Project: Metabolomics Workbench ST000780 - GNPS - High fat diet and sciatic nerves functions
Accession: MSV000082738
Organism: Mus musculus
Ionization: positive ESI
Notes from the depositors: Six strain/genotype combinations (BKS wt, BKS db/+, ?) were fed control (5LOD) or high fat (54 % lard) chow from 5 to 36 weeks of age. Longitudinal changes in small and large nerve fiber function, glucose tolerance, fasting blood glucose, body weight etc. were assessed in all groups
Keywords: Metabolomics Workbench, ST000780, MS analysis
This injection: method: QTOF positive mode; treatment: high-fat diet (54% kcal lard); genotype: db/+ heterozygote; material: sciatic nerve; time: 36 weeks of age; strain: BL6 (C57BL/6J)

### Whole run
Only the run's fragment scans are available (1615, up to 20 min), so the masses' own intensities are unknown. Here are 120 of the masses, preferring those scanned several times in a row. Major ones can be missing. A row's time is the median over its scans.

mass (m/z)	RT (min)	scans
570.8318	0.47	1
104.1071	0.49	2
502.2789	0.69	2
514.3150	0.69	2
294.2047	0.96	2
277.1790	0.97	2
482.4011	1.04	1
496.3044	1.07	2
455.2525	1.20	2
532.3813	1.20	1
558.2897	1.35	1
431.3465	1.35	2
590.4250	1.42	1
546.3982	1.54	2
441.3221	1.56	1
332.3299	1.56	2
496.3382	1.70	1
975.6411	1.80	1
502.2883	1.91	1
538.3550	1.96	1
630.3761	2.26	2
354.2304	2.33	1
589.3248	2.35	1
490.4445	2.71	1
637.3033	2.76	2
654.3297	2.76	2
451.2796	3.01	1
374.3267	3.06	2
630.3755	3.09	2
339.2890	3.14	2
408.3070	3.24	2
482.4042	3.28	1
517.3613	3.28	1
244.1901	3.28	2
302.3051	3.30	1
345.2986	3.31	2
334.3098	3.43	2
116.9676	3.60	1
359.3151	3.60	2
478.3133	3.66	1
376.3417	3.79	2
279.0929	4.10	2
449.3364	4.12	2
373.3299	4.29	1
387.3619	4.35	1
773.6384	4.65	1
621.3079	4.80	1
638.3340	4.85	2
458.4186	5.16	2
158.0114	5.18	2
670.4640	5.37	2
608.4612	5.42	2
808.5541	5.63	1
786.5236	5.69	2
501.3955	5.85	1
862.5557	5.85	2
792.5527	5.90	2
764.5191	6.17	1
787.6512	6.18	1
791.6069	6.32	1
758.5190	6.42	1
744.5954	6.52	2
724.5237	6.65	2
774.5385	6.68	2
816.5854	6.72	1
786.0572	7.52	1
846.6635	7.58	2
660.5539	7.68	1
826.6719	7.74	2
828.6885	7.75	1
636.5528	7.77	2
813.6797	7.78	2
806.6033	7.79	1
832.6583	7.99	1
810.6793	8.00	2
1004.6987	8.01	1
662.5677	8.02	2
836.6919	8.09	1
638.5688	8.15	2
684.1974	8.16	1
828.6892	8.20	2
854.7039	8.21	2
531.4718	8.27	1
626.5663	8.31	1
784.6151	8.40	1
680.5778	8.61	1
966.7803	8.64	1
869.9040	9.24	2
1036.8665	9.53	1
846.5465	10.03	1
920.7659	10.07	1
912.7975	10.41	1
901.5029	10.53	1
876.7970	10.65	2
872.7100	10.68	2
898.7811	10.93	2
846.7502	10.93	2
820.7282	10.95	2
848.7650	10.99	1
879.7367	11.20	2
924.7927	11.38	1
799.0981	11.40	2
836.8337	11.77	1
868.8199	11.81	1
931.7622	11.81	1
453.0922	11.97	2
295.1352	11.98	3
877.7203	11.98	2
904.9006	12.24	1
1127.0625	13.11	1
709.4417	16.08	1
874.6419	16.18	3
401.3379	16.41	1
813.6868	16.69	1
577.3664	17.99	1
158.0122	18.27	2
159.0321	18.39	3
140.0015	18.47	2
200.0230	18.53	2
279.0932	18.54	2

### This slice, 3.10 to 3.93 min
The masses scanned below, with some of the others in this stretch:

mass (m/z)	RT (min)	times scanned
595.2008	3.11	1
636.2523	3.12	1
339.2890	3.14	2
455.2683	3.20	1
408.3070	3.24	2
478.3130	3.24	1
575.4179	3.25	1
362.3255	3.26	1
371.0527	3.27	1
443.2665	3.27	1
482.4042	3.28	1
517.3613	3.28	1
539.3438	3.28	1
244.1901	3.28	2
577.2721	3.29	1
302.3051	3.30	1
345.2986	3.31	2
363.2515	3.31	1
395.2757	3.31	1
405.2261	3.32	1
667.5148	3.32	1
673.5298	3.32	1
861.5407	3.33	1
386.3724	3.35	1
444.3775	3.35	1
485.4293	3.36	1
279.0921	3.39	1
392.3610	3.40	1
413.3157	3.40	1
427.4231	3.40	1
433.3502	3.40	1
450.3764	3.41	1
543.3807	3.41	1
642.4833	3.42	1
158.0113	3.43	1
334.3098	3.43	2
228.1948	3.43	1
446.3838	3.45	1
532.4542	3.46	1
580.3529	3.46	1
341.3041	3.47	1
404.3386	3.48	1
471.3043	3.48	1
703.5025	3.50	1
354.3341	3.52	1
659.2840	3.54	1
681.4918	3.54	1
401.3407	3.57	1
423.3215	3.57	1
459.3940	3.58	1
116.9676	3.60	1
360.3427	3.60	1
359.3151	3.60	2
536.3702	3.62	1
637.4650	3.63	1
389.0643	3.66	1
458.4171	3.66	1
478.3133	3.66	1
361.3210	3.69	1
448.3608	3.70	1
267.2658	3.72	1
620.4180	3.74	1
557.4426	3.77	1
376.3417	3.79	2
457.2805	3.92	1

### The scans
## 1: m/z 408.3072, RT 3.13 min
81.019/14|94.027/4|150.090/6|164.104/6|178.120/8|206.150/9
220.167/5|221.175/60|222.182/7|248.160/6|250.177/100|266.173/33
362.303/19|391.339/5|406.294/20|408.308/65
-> Best ion formula, uncertain: C24H42NO4+. A better scan would help confirm this.

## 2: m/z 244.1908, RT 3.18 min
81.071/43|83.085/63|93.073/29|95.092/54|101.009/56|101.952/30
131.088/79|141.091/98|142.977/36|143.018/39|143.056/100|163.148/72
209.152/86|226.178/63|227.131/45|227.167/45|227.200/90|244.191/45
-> Best ion formula, uncertain: C13H26NO3+.

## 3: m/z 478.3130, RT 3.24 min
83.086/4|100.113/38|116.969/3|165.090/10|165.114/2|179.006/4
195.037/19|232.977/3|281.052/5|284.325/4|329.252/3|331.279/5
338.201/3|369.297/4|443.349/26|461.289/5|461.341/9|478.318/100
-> Precursor loses NH3 to 461.289. Fragments with one fitting formula: 100.113 C6H14N+, 83.086 C6H11+. No confident formula. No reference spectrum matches.

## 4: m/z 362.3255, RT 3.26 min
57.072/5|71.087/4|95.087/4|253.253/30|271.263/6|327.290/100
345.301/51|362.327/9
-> Likely the lipid MG 17:0 (C20H40O4, [M+NH4]+). (p = 0.83).
Annotated peaks: 95.087 C7H11+ | 253.253 C17H33O+ | 271.263 C17H35O2+ (C3H9NO2 lost) | 327.290 C20H39O3+ (H2O + NH3 lost) | 345.301 C20H41O4+ (NH3 lost) | 362.327 C20H44NO4+ (precursor)

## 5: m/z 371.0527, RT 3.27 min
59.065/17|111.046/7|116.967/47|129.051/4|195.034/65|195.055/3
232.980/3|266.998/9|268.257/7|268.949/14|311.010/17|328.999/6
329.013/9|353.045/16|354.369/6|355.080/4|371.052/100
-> Likely metal adduct ion. A better scan would help confirm this. (p = 0.74)

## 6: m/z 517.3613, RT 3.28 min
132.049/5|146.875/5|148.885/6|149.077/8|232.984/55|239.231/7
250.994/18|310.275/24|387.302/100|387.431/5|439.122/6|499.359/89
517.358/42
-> Likely formula C27H52N2O5S ([M+H]+, ion C27H53N2O5S+). (p = 0.98).
Annotated peaks: 132.049 C5H10NOS+ | 310.275 C19H36NO2+ | 499.359 C27H51N2O4S+ (H2O lost)
Chance of each structure for C27H52N2O5S [M+H]+: CCCCCCCCCCCCCCCC(=O)SCCNC(=O)CCNC(=O)C(O)C(C)(C)CO (in silico) (0.15) | none of these (0.85)

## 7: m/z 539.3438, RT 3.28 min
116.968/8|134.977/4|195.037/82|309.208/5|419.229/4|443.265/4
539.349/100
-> Elutes with scan 6, and together they fit one molecule, C27H52N2O5S, as [M+H]+ there and [M+Na]+ here. The ion is then C27H52N2NaO5S+.
Annotated peaks: 195.037 C6H8N2NaO4+ | 539.349 C27H52N2NaO5S+ (precursor)

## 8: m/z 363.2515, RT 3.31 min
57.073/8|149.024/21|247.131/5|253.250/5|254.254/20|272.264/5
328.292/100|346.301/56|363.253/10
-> Best ion formula, uncertain: C22H35O4+. Much of the strong signal is not assigned to this ion.

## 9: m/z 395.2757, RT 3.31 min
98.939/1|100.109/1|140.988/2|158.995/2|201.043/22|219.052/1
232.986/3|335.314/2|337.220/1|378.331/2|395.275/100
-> Best ion formula, uncertain: C21H40NaO5+. This ion alone may not settle the call.

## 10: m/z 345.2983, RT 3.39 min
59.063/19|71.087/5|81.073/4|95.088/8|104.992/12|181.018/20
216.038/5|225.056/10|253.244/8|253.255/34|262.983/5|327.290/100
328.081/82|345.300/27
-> Elutes with scan 4, and the two masses fit one molecule, C20H40O4, as [M+NH4]+ there and [M+H]+ here. That would make the ion C20H41O4+.

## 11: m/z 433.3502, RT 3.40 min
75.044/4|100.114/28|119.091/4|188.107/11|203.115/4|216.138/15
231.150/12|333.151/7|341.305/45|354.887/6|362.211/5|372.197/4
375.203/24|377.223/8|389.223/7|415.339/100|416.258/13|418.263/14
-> Tentatively 3-(2,3-Dihydroxypropoxy)-2-hydroxypropyl stearate, CCCCCCCCCCCCCCCCCC(=O)OCC(O)COCC(O)CO or a related isomer (C24H48O6, [M+H]+). A better scan would help confirm this. (p = 0.58).
Annotated peaks: 75.044 C3H7O2+ | 341.305 C21H41O3+ (C3H8O3 lost) | 415.339 C24H47O5+ (H2O lost)

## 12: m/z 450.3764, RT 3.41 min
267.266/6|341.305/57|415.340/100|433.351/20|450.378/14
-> Elutes with scan 11, and the two masses fit one molecule, C24H48O6, as [M+H]+ there and [M+NH4]+ here. Tentatively 3-(2,3-Dihydroxypropoxy)-2-hydroxypropyl stearate, CCCCCCCCCCCCCCCCCC(=O)OCC(O)COCC(O)CO or a related isomer (C24H48O6, [M+NH4]+). (p = 0.65).
Annotated peaks: 341.305 C21H41O3+ | 415.340 C24H47O5+ (H2O + NH3 lost) | 433.351 C24H49O6+ (NH3 lost) | 450.378 C24H52NO6+ (precursor)

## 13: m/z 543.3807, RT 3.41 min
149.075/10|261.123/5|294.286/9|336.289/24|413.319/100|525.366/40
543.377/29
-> Likely formula C29H54N2O5S ([M+H]+, ion C29H55N2O5S+). (p = 0.95).
Annotated peaks: 149.075 C5H13N2OS+ | 261.123 C14H17N2O3+ | 336.289 C21H38NO2+ | 543.377 C29H55N2O5S+ (precursor)
Chance of each structure for C29H54N2O5S [M+H]+: CCCCCCCCC=CCCCCCCCC(=O)SCCNC(=O)CCNC(=O)C(O)C(C)(C)CO (in silico) (0.17) | none of these (0.83)

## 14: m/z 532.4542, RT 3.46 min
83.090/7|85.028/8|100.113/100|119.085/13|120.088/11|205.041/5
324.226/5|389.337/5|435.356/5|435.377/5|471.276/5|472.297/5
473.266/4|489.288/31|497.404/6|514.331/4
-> Fragments with one fitting formula: 119.085 C9H11+, 100.113 C6H14N+, 85.028 C4H5O2+. No confident formula. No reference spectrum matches.

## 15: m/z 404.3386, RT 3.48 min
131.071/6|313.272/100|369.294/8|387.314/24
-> Best ion formula, uncertain: C22H46NO5+.
Annotated peaks: 131.071 C6H11O3+ | 313.272 C19H37O3+ (C3H9NO2 lost) | 387.314 C22H43O5+ (NH3 lost)

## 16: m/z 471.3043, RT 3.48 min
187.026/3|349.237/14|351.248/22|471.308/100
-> Elutes with scan 11, and together they fit one molecule, C24H48O6, as [M+H]+ there and [M+K]+ here. So this ion is probably C24H48KO6+.
Annotated peaks: 351.248 C23H36K+ | 471.308 C24H48KO6+ (precursor)

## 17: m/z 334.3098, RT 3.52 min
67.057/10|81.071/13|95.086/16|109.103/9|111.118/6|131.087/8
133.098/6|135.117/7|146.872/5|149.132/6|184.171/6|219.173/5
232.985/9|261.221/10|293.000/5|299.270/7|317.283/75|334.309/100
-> Ion formula C22H40NO+; adduct and structure open. A better scan would help confirm this. (p = 0.90).
Annotated peaks: 95.086 C7H11+ | 131.087 C10H11+ | 135.117 C10H15+ | 149.132 C11H17+ | 184.171 C11H22NO+ | 261.221 C18H29O+ (C4H11N lost) | 317.283 C22H37O+ (NH3 lost) | 334.309 C22H40NO+ (precursor)

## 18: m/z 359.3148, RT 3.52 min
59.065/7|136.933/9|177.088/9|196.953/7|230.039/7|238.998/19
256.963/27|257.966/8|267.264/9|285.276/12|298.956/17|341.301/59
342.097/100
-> Ion formula C21H43O4+; adduct and structure open. A better scan would help confirm this.

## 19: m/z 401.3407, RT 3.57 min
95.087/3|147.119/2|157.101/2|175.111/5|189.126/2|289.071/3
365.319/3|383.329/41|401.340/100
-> Ion formula C27H45O2+; adduct and structure open. (p = 1.00).
Annotated peaks: 157.101 C12H13+ | 175.111 C12H15O+ | 365.319 C27H41+ (2 H2O lost) | 383.329 C27H43O+ (H2O lost) | 401.340 C27H45O2+ (precursor)

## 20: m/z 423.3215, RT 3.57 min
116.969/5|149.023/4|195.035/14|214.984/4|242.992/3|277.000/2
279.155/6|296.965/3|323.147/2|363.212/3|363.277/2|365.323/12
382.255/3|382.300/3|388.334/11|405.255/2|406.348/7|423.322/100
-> Ion formula C27H44NaO2+; adduct and structure open. This ion alone may not settle the call.

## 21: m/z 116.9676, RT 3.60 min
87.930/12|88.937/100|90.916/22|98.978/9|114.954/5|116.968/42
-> Likely inorganic or metal-containing ion. (p = 0.80)

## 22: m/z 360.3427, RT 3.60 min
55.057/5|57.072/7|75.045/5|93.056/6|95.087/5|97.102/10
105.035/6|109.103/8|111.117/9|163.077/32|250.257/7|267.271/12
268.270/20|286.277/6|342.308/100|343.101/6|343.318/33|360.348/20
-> Precursor loses NH3 to 343.318. Fragments with one fitting formula: 111.117 C8H15+, 97.102 C7H13+, 95.087 C7H11+. No confident formula. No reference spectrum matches.

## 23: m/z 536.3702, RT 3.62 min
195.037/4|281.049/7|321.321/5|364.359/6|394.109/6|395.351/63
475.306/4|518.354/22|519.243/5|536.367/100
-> lysophosphatidylethanolamine; LPE 22:1; C27H54NO7P; [M+H]+. Double-bond position and branching are not determined.
Annotated peaks: 364.359 C24H46NO+ | 395.351 C25H47O3+ | 536.367 C27H55NO7P+ (precursor)

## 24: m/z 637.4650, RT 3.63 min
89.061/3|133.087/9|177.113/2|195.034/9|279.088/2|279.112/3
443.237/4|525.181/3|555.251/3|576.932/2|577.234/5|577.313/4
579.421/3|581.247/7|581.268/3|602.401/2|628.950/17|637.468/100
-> Fragments with one fitting formula: 89.061 C4H9O2+. Often a marker: 89.061 (polyethylene glycol unit); isomers are possible. No confident formula. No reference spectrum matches.

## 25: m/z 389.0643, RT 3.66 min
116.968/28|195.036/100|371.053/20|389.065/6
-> The ion at 195.036 would be the monomer if this is a proton-bound dimer. No confident formula. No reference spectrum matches.

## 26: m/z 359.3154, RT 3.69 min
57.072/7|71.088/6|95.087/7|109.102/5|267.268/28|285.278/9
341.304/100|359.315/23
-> [M+H]+ of C21H42O4. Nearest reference: MG 18:0; the fit is partial.
Annotated peaks: 95.087 C7H11+ | 109.102 C8H13+ | 267.268 C18H35O+ (C3H8O3 lost) | 285.278 C18H37O2+ (C3H6O2 lost) | 341.304 C21H41O3+ (H2O lost) | 359.315 C21H43O4+ (precursor)

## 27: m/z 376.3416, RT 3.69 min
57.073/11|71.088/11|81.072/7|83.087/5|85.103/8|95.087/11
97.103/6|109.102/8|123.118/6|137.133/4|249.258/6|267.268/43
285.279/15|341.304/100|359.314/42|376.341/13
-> Ion formula C21H46NO4+; adduct and structure open. (p = 1.00).
Annotated peaks: 109.102 C8H13+ | 123.118 C9H15+ | 137.133 C10H17+ | 249.258 C18H33+ | 267.268 C18H35O+ | 285.279 C18H37O2+ (C3H9NO2 lost) | 341.304 C21H41O3+ (H2O + NH3 lost) | 359.314 C21H43O4+ (NH3 lost) | 376.341 C21H46NO4+ (precursor)

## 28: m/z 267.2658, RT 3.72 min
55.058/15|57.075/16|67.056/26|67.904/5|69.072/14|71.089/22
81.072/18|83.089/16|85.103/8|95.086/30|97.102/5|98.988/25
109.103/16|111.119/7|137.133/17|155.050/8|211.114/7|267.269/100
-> Ion formula C18H35O+; adduct and structure open. A better scan would help confirm this. Much of the strong signal is not assigned to this ion.

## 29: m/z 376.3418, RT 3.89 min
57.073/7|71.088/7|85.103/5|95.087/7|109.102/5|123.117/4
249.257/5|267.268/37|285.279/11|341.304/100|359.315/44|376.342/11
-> Likely formula C21H42O4 ([M+NH4]+, ion C21H46NO4+). (p = 1.00). Class: Glycerolipids.
Annotated peaks: 95.087 C7H11+ | 109.102 C8H13+ | 123.117 C9H15+ | 249.257 C18H33+ | 267.268 C18H35O+ | 285.279 C18H37O2+ (C3H9NO2 lost) | 341.304 C21H41O3+ (H2O + NH3 lost) | 359.315 C21H43O4+ (NH3 lost) | 376.342 C21H46NO4+ (precursor)

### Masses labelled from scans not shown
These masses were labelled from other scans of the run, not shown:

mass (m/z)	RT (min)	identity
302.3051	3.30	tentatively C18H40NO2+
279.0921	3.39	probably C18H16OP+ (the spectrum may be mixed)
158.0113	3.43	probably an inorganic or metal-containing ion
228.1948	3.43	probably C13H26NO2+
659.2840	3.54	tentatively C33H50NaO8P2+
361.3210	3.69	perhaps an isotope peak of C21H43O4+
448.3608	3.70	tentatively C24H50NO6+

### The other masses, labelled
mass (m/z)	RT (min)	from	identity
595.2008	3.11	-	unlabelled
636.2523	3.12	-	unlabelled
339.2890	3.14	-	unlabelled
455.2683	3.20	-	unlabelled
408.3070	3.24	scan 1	tentatively C24H42NO4+
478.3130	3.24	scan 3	unlabelled
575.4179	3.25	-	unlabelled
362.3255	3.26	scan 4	likely MG 17:0, C20H40O4 [M+NH4]+
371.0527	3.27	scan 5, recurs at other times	probably a metal adduct ion (perhaps background, or a peak's tail)
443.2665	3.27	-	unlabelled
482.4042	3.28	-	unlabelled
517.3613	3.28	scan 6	probably C27H52N2O5S [M+H]+
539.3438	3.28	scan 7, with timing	probably [M+Na]+ of the molecule that gives 517.3613 (C27H52N2O5S)
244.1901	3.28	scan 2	tentatively C13H26NO3+
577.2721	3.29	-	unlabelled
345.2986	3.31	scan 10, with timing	probably [M+H]+ of the molecule that gives 362.3255 (likely MG 17:0)
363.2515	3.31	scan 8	tentatively C22H35O4+ (the spectrum may be mixed)
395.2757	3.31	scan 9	tentatively C21H40NaO5+
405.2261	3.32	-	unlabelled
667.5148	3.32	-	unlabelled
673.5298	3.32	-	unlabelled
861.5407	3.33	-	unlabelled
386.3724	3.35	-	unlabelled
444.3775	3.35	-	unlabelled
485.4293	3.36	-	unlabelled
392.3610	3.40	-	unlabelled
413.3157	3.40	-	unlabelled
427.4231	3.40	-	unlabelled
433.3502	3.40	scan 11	tentatively 3-(2,3-Dihydroxypropoxy)-2-hydroxypropyl stearate or an isomer, C24H48O6 [M+H]+, usually a lab contaminant
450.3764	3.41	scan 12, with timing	probably [M+NH4]+ of the molecule that gives 433.3502 (C24H48O6), usually a lab contaminant
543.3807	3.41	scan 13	probably C29H54N2O5S [M+H]+
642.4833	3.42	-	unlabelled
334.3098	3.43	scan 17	probably C22H40NO+
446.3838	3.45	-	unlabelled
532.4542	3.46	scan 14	unlabelled
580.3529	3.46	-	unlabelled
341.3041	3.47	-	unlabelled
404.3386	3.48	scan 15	tentatively C22H46NO5+
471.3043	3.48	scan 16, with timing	probably [M+K]+ of the molecule that gives 433.3502 (C24H48O6), usually a lab contaminant
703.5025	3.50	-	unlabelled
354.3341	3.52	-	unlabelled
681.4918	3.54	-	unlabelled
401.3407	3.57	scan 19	C27H45O2+
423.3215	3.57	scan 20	probably C27H44NaO2+
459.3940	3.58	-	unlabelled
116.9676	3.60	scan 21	probably an inorganic or metal-containing ion
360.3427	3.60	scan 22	unlabelled
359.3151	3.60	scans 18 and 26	tentatively MG 18:0 or an isomer, C21H42O4 [M+H]+
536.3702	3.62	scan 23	LPE 22:1, C27H54NO7P [M+H]+
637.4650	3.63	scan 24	unlabelled
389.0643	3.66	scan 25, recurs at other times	unlabelled (perhaps background, or a peak's tail)
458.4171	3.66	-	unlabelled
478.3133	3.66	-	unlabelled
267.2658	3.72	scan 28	probably C18H35O+ (the spectrum may be mixed)
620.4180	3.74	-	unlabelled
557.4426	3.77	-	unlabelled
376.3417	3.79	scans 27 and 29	probably C21H42O4 [M+NH4]+
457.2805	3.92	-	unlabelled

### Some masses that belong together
- At 3.26 min, 2 masses probably come from one molecule, likely MG 17:0 (C20H40O4): 362.3255 [M+NH4]+ and 345.2986 [M+H]+.
- At 3.28 min, 2 masses probably come from one molecule, C27H52N2O5S: 517.3613 [M+H]+ and 539.3438 [M+Na]+.
- At 3.40 min, 3 masses probably come from one molecule, tentatively 3-(2,3-Dihydroxypropoxy)-2-hydroxypropyl stearate or an isomer (C24H48O6), usually a lab contaminant: 433.3502 [M+H]+, 450.3764 [M+NH4]+ and 471.3043 [M+K]+.